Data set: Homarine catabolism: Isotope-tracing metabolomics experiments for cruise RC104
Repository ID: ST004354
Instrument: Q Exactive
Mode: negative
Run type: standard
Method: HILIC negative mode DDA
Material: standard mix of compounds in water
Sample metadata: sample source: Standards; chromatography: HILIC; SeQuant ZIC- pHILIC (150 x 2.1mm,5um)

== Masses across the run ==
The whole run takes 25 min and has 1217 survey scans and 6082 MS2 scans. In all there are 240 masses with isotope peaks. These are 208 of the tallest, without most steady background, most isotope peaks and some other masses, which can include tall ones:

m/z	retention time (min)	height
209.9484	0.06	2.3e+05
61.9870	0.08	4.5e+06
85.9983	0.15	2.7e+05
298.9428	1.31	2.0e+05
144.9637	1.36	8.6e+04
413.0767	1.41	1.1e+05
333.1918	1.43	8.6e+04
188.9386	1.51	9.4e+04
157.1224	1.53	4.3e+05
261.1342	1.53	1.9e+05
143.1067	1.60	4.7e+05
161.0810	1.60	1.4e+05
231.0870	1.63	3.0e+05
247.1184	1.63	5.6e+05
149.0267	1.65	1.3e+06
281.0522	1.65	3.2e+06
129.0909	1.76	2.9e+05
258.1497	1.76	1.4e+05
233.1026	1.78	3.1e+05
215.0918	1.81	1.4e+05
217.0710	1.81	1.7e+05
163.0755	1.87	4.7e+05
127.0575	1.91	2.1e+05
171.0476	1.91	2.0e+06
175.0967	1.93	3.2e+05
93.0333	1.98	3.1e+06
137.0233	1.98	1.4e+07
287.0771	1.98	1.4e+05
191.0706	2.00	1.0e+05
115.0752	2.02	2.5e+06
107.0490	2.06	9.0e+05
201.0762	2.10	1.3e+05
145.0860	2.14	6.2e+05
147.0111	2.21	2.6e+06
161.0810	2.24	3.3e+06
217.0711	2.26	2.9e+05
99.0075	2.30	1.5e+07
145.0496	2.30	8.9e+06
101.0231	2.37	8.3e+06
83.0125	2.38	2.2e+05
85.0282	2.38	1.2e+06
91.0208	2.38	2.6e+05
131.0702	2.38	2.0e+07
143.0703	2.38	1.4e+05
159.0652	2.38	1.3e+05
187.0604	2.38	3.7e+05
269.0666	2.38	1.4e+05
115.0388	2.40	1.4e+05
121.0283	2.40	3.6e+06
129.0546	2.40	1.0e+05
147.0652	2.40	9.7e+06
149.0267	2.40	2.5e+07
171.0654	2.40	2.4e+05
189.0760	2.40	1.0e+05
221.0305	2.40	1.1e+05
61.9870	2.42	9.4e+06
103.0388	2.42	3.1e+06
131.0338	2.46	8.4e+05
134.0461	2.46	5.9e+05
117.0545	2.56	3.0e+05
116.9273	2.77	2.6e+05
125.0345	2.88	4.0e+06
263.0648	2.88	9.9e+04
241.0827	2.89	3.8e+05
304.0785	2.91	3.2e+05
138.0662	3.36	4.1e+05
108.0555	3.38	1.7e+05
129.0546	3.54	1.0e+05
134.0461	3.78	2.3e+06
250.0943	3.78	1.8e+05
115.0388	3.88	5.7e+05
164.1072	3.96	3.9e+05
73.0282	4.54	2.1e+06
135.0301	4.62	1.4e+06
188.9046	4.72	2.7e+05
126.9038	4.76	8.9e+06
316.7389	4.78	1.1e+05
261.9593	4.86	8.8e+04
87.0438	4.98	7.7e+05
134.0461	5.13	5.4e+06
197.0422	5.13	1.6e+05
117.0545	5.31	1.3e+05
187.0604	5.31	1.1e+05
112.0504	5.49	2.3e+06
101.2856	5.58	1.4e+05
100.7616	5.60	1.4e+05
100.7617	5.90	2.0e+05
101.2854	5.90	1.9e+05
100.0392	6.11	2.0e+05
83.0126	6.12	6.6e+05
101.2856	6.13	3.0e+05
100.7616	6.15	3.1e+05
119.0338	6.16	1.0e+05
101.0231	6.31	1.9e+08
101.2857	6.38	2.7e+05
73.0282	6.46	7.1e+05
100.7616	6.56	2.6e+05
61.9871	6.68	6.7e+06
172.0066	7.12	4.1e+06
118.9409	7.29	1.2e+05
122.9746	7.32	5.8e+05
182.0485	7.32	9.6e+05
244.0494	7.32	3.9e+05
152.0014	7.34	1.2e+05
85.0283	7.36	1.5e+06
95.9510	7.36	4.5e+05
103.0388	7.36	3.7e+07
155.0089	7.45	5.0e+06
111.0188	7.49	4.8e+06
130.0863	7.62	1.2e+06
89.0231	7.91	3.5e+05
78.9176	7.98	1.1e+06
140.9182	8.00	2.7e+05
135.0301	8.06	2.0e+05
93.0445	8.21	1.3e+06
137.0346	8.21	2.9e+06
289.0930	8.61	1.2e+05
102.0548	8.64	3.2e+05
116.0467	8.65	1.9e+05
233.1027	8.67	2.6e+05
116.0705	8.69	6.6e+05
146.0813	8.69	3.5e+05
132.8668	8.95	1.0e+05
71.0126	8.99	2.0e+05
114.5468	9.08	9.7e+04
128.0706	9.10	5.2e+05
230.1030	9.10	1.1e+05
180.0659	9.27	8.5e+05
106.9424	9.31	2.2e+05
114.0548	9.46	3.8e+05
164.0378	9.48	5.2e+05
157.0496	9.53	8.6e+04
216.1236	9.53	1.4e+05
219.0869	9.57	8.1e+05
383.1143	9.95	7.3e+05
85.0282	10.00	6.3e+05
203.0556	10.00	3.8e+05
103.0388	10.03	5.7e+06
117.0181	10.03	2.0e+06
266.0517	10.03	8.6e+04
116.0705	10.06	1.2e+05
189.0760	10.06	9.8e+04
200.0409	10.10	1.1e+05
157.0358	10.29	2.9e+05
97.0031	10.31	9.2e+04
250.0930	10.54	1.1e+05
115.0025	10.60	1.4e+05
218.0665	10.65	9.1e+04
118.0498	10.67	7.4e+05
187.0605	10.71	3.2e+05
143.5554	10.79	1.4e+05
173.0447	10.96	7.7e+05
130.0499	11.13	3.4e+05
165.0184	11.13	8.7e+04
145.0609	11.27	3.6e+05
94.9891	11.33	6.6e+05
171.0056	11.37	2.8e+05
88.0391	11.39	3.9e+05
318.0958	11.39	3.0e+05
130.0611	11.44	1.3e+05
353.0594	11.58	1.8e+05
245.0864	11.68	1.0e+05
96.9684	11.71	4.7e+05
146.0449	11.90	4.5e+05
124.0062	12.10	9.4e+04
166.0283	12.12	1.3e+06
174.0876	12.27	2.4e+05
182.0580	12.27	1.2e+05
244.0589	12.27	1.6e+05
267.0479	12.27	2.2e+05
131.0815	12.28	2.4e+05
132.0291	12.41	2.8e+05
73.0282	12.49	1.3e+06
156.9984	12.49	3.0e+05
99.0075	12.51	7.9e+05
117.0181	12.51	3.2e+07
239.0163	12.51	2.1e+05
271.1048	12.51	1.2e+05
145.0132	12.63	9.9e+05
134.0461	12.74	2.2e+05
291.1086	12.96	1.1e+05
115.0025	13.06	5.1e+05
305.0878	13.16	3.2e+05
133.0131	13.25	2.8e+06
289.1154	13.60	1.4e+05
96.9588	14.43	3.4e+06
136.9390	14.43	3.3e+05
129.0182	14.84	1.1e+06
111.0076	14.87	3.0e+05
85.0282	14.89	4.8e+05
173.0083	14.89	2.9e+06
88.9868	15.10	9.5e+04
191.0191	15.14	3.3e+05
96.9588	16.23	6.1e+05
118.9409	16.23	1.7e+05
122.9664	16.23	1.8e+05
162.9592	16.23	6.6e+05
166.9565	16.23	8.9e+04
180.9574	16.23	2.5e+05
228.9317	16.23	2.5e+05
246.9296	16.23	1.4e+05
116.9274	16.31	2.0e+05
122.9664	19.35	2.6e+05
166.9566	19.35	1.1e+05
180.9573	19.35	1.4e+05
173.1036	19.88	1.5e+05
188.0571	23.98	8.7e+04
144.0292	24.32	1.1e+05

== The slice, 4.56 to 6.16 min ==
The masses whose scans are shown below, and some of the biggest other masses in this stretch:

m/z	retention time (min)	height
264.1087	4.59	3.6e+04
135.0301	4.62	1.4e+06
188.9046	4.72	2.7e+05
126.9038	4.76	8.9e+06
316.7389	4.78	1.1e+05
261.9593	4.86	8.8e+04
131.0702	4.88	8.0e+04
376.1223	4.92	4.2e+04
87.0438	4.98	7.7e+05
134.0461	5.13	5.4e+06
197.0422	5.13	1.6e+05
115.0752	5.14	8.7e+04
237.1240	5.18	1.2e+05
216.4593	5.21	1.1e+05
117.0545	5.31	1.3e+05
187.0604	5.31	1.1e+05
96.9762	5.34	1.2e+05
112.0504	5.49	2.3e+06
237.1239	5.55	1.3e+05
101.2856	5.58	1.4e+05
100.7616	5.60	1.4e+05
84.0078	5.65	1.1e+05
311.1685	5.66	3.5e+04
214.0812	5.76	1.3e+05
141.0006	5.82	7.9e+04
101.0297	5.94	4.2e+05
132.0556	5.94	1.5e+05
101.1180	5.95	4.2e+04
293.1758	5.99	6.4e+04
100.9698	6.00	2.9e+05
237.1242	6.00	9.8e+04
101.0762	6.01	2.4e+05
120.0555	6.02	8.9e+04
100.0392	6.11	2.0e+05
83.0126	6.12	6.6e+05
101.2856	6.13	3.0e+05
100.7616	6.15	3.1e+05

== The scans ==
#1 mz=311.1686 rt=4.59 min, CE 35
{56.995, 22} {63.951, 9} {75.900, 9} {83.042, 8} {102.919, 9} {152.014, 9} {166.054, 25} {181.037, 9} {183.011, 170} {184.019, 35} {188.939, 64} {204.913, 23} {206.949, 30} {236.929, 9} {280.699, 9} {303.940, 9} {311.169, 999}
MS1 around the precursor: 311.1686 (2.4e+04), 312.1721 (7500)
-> Ion C17H27O3S-, likely [M-H]- of C17H28O3S; structure open. Estimated probability 0.93.
Fragment ions: 183.011 C8H7O3S- (loss of C9H20) | 311.169 precursor
Possible structures for C17H28O3S [M-H]- (probability): 19% 4-undecan-2-ylbenzenesulfonic acid, CCCCCCCCCC(C)c1ccc(S(=O)(=O)O)cc1 | 4% 4-undecan-3-ylbenzenesulfonic acid, CCCCCCCCC(CC)c1ccc(S(=O)(=O)O)cc1 | 4% C11-LAS, CCCCCCC(CCCC)c1ccc(S(=O)(=O)O)cc1 | 73% other

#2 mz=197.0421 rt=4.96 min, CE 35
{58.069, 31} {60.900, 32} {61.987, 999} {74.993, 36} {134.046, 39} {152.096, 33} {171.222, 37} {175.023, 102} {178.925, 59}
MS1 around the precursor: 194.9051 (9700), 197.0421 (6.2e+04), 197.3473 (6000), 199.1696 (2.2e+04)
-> Reads as inorganic or metal-containing ion. Estimated probability 0.80.

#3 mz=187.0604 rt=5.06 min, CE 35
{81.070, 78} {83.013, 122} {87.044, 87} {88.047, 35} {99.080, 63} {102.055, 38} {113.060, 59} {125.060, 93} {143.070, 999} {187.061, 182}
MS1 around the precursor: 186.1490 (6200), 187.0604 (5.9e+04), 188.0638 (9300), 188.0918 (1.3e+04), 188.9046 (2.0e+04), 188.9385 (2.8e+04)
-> The ion is C8H11O5-. Estimated probability 0.99.
Fragment ions: 81.070 C6H9- (loss of C2H2O5) | 83.013 C4H3O2- (loss of C4H8O3) | 87.044 C4H7O2- (loss of C4H4O3) | 99.080 C6H11O- (loss of C2O4) | 113.060 C6H9O2- (loss of C2H2O3) | 125.060 C7H9O2- (loss of CH2O3) | 143.070 C7H11O3- (loss of CO2) | 187.061 precursor

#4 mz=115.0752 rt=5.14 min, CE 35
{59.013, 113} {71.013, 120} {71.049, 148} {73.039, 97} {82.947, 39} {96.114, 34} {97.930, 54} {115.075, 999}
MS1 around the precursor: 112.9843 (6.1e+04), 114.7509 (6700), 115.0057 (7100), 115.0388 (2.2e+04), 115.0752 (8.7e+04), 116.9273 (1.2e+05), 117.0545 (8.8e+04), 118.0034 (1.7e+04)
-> Ion C6H11O2-, likely [M-H]- of C6H12O2; structure open. Estimated probability 0.98.
Fragment ions: 59.013 C2H3O2- (loss of C4H8) | 71.013 C3H3O2- (loss of C3H8) | 71.049 C4H7O- (loss of C2H4O) | 115.075 precursor
Possible structures for C6H12O2 [M-H]- (probability): 22% hexanoate, CCCCCC(=O)O | 11% 2-ethylbutyric acid, CCC(CC)C(=O)O | 10% 4-Methylvaleric acid, CC(C)CCC(=O)O | 5% Cyclohexane-1,2-diol, OC1CCCCC1O | 4% Methyl pentanoate, CCCCC(=O)OC | 48% other

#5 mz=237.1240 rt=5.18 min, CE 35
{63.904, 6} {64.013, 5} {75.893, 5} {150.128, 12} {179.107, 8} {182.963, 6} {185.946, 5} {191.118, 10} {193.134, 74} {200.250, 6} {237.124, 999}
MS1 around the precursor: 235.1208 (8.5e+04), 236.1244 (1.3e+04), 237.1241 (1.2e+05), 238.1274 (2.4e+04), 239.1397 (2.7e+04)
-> The ion is C12H17N2O3-. Estimated probability 0.99.
Fragment ions: 150.128 C10H16N- (loss of C2HNO3) | 179.107 C11H15O2- (loss of CH2N2O) | 191.118 C11H15N2O- (loss of CH2O2) | 193.134 C11H17N2O- (loss of CO2) | 237.124 precursor

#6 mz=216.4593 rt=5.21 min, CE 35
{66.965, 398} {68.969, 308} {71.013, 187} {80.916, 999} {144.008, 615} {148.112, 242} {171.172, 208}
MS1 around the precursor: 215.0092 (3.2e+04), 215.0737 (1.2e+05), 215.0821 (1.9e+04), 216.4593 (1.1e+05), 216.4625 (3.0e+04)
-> No confident formula. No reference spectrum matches.

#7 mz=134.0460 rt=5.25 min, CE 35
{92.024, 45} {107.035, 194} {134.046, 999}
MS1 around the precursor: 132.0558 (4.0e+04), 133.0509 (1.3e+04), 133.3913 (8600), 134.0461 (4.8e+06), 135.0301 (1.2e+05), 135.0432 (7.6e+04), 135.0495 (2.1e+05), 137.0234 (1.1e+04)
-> [M-H]- of C5H5N5, probably Adenine, Nc1nc[nH]c2ncnc1-2. This scan alone may not settle the call. Estimated probability 0.86.
Fragment ions: 92.024 C4H2N3- (loss of CH2N2) | 107.035 C4H3N4- (loss of HCN) | 134.046 precursor
Possible structures for C5H5N5 [M-H]- (probability): 86% Adenine, Nc1nc[nH]c2ncnc1-2 | 14% other

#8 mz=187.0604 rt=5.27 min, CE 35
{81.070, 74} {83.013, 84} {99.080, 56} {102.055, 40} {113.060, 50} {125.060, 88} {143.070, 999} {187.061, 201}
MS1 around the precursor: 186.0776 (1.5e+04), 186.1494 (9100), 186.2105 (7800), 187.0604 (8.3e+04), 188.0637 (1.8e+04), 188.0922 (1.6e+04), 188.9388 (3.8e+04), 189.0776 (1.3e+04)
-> The ion is C8H11O5-. Estimated probability 0.99.
Fragment ions: 81.070 C6H9- (loss of C2H2O5) | 83.013 C4H3O2- (loss of C4H8O3) | 99.080 C6H11O- (loss of C2O4) | 113.060 C6H9O2- (loss of C2H2O3) | 125.060 C7H9O2- (loss of CH2O3) | 143.070 C7H11O3- (loss of CO2) | 187.061 precursor

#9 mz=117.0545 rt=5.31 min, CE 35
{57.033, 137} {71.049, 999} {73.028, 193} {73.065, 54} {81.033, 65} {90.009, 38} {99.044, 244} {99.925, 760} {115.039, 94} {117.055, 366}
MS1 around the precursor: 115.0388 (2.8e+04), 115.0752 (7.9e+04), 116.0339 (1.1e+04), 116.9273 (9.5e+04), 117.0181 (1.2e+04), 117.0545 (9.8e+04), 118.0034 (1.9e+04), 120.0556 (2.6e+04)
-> The ion is C5H9O3-. Estimated probability 0.99.
Fragment ions: 57.033 C3H5O- (loss of C2H4O2) | 71.049 C4H7O- (loss of CH2O2) | 73.028 C3H5O2- (loss of C2H4O) | 73.065 C4H9O- (loss of CO2) | 81.033 C5H5O- (loss of 2 H2O) | 99.044 C5H7O2- (loss of H2O) | 117.055 precursor

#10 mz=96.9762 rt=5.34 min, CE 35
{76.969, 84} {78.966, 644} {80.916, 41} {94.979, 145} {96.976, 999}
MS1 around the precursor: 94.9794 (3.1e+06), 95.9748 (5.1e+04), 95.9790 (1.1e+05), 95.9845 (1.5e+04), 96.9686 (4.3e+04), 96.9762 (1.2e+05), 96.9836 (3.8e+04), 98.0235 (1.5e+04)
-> Reads as inorganic or metal-containing ion. Estimated probability 0.80.

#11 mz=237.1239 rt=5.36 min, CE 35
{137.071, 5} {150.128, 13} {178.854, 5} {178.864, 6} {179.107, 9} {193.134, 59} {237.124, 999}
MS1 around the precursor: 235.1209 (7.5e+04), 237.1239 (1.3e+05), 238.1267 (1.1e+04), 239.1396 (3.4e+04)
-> The ion is C12H17N2O3-. Estimated probability 0.99.
Fragment ions: 137.071 C7H9N2O- (loss of C5H8O2) | 150.128 C10H16N- (loss of C2HNO3) | 179.107 C11H15O2- (loss of CH2N2O) | 193.134 C11H17N2O- (loss of CO2) | 237.124 precursor

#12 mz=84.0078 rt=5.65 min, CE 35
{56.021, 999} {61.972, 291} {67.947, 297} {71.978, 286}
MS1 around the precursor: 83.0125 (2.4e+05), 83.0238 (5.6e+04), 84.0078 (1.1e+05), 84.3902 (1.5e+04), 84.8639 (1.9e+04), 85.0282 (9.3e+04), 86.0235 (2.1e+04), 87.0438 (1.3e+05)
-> Reads as inorganic or metal-containing ion. Estimated probability 0.65.

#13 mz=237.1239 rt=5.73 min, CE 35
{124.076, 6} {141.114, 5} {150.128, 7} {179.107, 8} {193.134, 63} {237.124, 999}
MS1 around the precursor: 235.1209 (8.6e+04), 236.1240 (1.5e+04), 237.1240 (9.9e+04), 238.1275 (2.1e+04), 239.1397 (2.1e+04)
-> The ion is C12H17N2O3-. Estimated probability 0.99.
Fragment ions: 124.076 C7H10NO- (loss of C5H7NO2) | 150.128 C10H16N- (loss of C2HNO3) | 179.107 C11H15O2- (loss of CH2N2O) | 193.134 C11H17N2O- (loss of CO2) | 237.124 precursor

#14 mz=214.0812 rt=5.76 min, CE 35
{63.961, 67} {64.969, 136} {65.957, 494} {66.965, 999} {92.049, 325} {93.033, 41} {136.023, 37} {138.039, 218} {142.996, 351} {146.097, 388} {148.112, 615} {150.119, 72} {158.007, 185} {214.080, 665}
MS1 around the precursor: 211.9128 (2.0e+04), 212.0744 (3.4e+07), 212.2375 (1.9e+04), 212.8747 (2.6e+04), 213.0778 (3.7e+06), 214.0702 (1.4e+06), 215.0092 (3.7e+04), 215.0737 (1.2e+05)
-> Small ions: 142.996 C5H3O5-. No confident formula. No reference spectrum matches. The spectrum may be mixed.

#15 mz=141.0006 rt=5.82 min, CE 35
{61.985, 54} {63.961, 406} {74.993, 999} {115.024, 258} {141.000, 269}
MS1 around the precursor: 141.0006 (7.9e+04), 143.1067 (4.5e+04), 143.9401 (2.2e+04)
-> Tentative composition C6H5O2S-. This scan alone may not settle the call. Much of the strong signal is not assigned to this ion.

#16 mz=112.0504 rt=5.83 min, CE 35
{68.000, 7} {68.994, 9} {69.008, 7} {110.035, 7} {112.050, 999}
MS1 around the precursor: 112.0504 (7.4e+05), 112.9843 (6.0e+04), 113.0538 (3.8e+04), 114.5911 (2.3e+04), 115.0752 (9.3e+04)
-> The ion is C4H6N3O-.

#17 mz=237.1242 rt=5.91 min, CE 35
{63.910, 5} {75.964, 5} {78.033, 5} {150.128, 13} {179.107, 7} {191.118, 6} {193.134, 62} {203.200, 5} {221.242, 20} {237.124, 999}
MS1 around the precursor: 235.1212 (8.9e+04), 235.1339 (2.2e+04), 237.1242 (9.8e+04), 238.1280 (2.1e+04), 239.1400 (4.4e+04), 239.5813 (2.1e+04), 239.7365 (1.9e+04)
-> The ion is C12H17N2O3-. Estimated probability 0.99.
Fragment ions: 150.128 C10H16N- (loss of C2HNO3) | 179.107 C11H15O2- (loss of CH2N2O) | 191.118 C11H15N2O- (loss of CH2O2) | 193.134 C11H17N2O- (loss of CO2) | 237.124 precursor

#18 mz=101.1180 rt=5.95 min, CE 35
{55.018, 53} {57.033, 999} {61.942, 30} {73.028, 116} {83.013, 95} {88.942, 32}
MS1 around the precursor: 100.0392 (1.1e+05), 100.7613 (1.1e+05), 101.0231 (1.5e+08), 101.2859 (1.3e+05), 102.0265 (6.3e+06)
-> No confident formula. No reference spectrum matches. The spectrum may be mixed.

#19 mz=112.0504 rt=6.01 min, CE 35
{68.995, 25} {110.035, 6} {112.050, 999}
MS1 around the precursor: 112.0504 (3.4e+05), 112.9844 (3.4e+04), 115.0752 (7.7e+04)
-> The ion is C4H6N3O-. This scan alone may not settle the call.

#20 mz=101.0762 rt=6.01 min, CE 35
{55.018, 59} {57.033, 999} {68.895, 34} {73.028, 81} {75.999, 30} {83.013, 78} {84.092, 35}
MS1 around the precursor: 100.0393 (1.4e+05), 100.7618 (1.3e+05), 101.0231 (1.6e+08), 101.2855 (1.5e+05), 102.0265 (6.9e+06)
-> No confident formula. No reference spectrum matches. The spectrum may be mixed.

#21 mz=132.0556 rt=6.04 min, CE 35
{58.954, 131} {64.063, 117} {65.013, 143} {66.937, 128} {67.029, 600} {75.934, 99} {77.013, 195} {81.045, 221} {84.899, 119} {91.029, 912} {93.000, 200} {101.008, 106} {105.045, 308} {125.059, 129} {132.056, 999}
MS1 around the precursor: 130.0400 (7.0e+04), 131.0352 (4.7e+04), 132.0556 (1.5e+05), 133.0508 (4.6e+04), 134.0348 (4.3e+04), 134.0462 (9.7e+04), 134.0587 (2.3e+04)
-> Precursor loses HCN to 105.045. Tentative formulas, best first: C7H6N3-, score 0.58. Top candidate: [M-H]- of C7H7N3. If C7H6N3-: fragments: 105.045 C6H5N2-, 91.029 C5H3N2-, 77.013 C4HN2-, 67.029 C3H3N2-, 65.013 C3HN2-. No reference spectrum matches.

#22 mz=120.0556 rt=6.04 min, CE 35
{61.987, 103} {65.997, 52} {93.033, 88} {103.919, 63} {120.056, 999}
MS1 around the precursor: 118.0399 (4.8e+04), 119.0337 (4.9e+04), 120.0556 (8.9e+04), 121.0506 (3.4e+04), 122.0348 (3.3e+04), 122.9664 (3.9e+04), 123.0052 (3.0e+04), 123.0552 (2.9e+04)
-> Tentative composition C6H6N3-. This scan alone may not settle the call.

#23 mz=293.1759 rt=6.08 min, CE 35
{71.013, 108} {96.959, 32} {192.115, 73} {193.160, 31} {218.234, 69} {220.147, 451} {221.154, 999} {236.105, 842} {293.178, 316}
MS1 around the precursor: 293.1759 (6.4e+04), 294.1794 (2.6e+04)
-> [M-H]- of C17H26O4; probably CC(C)(C)C1=CC(O)(CCC(=O)O)C=C(C(C)(C)C)C1=O or a near isomer. Estimated probability 0.80.
Fragment ions: 71.013 C3H3O2- | 221.154 C14H21O2- (loss of C3H4O2)
Possible structures for C17H26O4 [M-H]- (probability): 43% CC(C)(C)C1=CC(O)(CCC(=O)O)C=C(C(C)(C)C)C1=O | 57% other

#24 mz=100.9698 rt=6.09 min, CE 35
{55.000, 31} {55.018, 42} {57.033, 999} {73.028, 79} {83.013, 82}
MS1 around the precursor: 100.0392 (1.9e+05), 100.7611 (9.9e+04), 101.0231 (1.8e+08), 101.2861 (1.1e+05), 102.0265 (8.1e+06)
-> No confident formula. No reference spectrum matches. The spectrum may be mixed.

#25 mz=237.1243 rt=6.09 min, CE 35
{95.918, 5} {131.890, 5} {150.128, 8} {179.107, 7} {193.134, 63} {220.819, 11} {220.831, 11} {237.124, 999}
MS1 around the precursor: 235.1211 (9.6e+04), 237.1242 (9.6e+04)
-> The ion is C12H17N2O3-. Estimated probability 0.99.
Fragment ions: 150.128 C10H16N- (loss of C2HNO3) | 179.107 C11H15O2- (loss of CH2N2O) | 193.134 C11H17N2O- (loss of CO2) | 237.124 precursor

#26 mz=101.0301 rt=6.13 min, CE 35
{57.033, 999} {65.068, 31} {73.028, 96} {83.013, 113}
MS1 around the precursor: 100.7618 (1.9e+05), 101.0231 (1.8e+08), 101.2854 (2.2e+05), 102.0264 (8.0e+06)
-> No confident formula. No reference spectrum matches. The spectrum may be mixed.

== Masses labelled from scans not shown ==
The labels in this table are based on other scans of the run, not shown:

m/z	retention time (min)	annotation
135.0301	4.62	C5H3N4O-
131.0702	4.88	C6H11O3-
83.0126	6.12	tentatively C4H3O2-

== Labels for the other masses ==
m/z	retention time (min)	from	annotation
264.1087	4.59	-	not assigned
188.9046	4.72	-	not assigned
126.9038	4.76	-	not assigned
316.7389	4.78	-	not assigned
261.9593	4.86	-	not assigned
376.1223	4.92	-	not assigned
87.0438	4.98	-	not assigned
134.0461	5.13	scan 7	likely Adenine, C5H5N5 [M-H]-
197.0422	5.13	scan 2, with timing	probably [M+NO3]- of the molecule that gives 134.0461 (likely Adenine)
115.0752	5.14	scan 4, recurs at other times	probably C6H12O2 [M-H]- (perhaps background, or a peak's tail)
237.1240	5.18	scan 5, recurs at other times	C12H17N2O3- (perhaps background, or a peak's tail)
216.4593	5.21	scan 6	not assigned
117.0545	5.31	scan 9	C5H9O3-
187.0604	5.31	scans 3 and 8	C8H11O5-
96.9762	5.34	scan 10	probably an inorganic or metal-containing ion
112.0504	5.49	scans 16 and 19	probably C4H6N3O-
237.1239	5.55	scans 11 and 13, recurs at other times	C12H17N2O3- (perhaps background, or a peak's tail)
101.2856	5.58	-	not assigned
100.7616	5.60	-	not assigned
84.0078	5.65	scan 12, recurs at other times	probably an inorganic or metal-containing ion (perhaps background, or a peak's tail)
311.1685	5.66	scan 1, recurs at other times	probably C17H28O3S [M-H]- (perhaps background, or a peak's tail)
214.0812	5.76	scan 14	not assigned
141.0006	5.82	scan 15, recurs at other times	tentatively C6H5O2S- (the spectrum may be mixed) (perhaps background, or a peak's tail)
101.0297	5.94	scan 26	not assigned
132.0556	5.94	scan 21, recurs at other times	not assigned (perhaps background, or a peak's tail)
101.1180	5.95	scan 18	not assigned
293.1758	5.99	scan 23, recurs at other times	likely CC(C)(C)C1=CC(O)(CCC(=O)O)C=C(C(C)(C)C)C1=O or an isomer, C17H26O4 [M-H]-, usually a lab contaminant (perhaps background, or a peak's tail)
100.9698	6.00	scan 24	not assigned
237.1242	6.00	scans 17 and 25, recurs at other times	C12H17N2O3- (perhaps background, or a peak's tail)
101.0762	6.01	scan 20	not assigned
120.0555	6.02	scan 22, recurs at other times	tentatively C6H6N3- (perhaps background, or a peak's tail)
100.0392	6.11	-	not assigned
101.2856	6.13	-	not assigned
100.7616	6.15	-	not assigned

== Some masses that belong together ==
- At 5.13 min, 2 masses probably come from one molecule, likely Adenine (C5H5N5): 134.0461 [M-H]- and 197.0422 [M+NO3]-.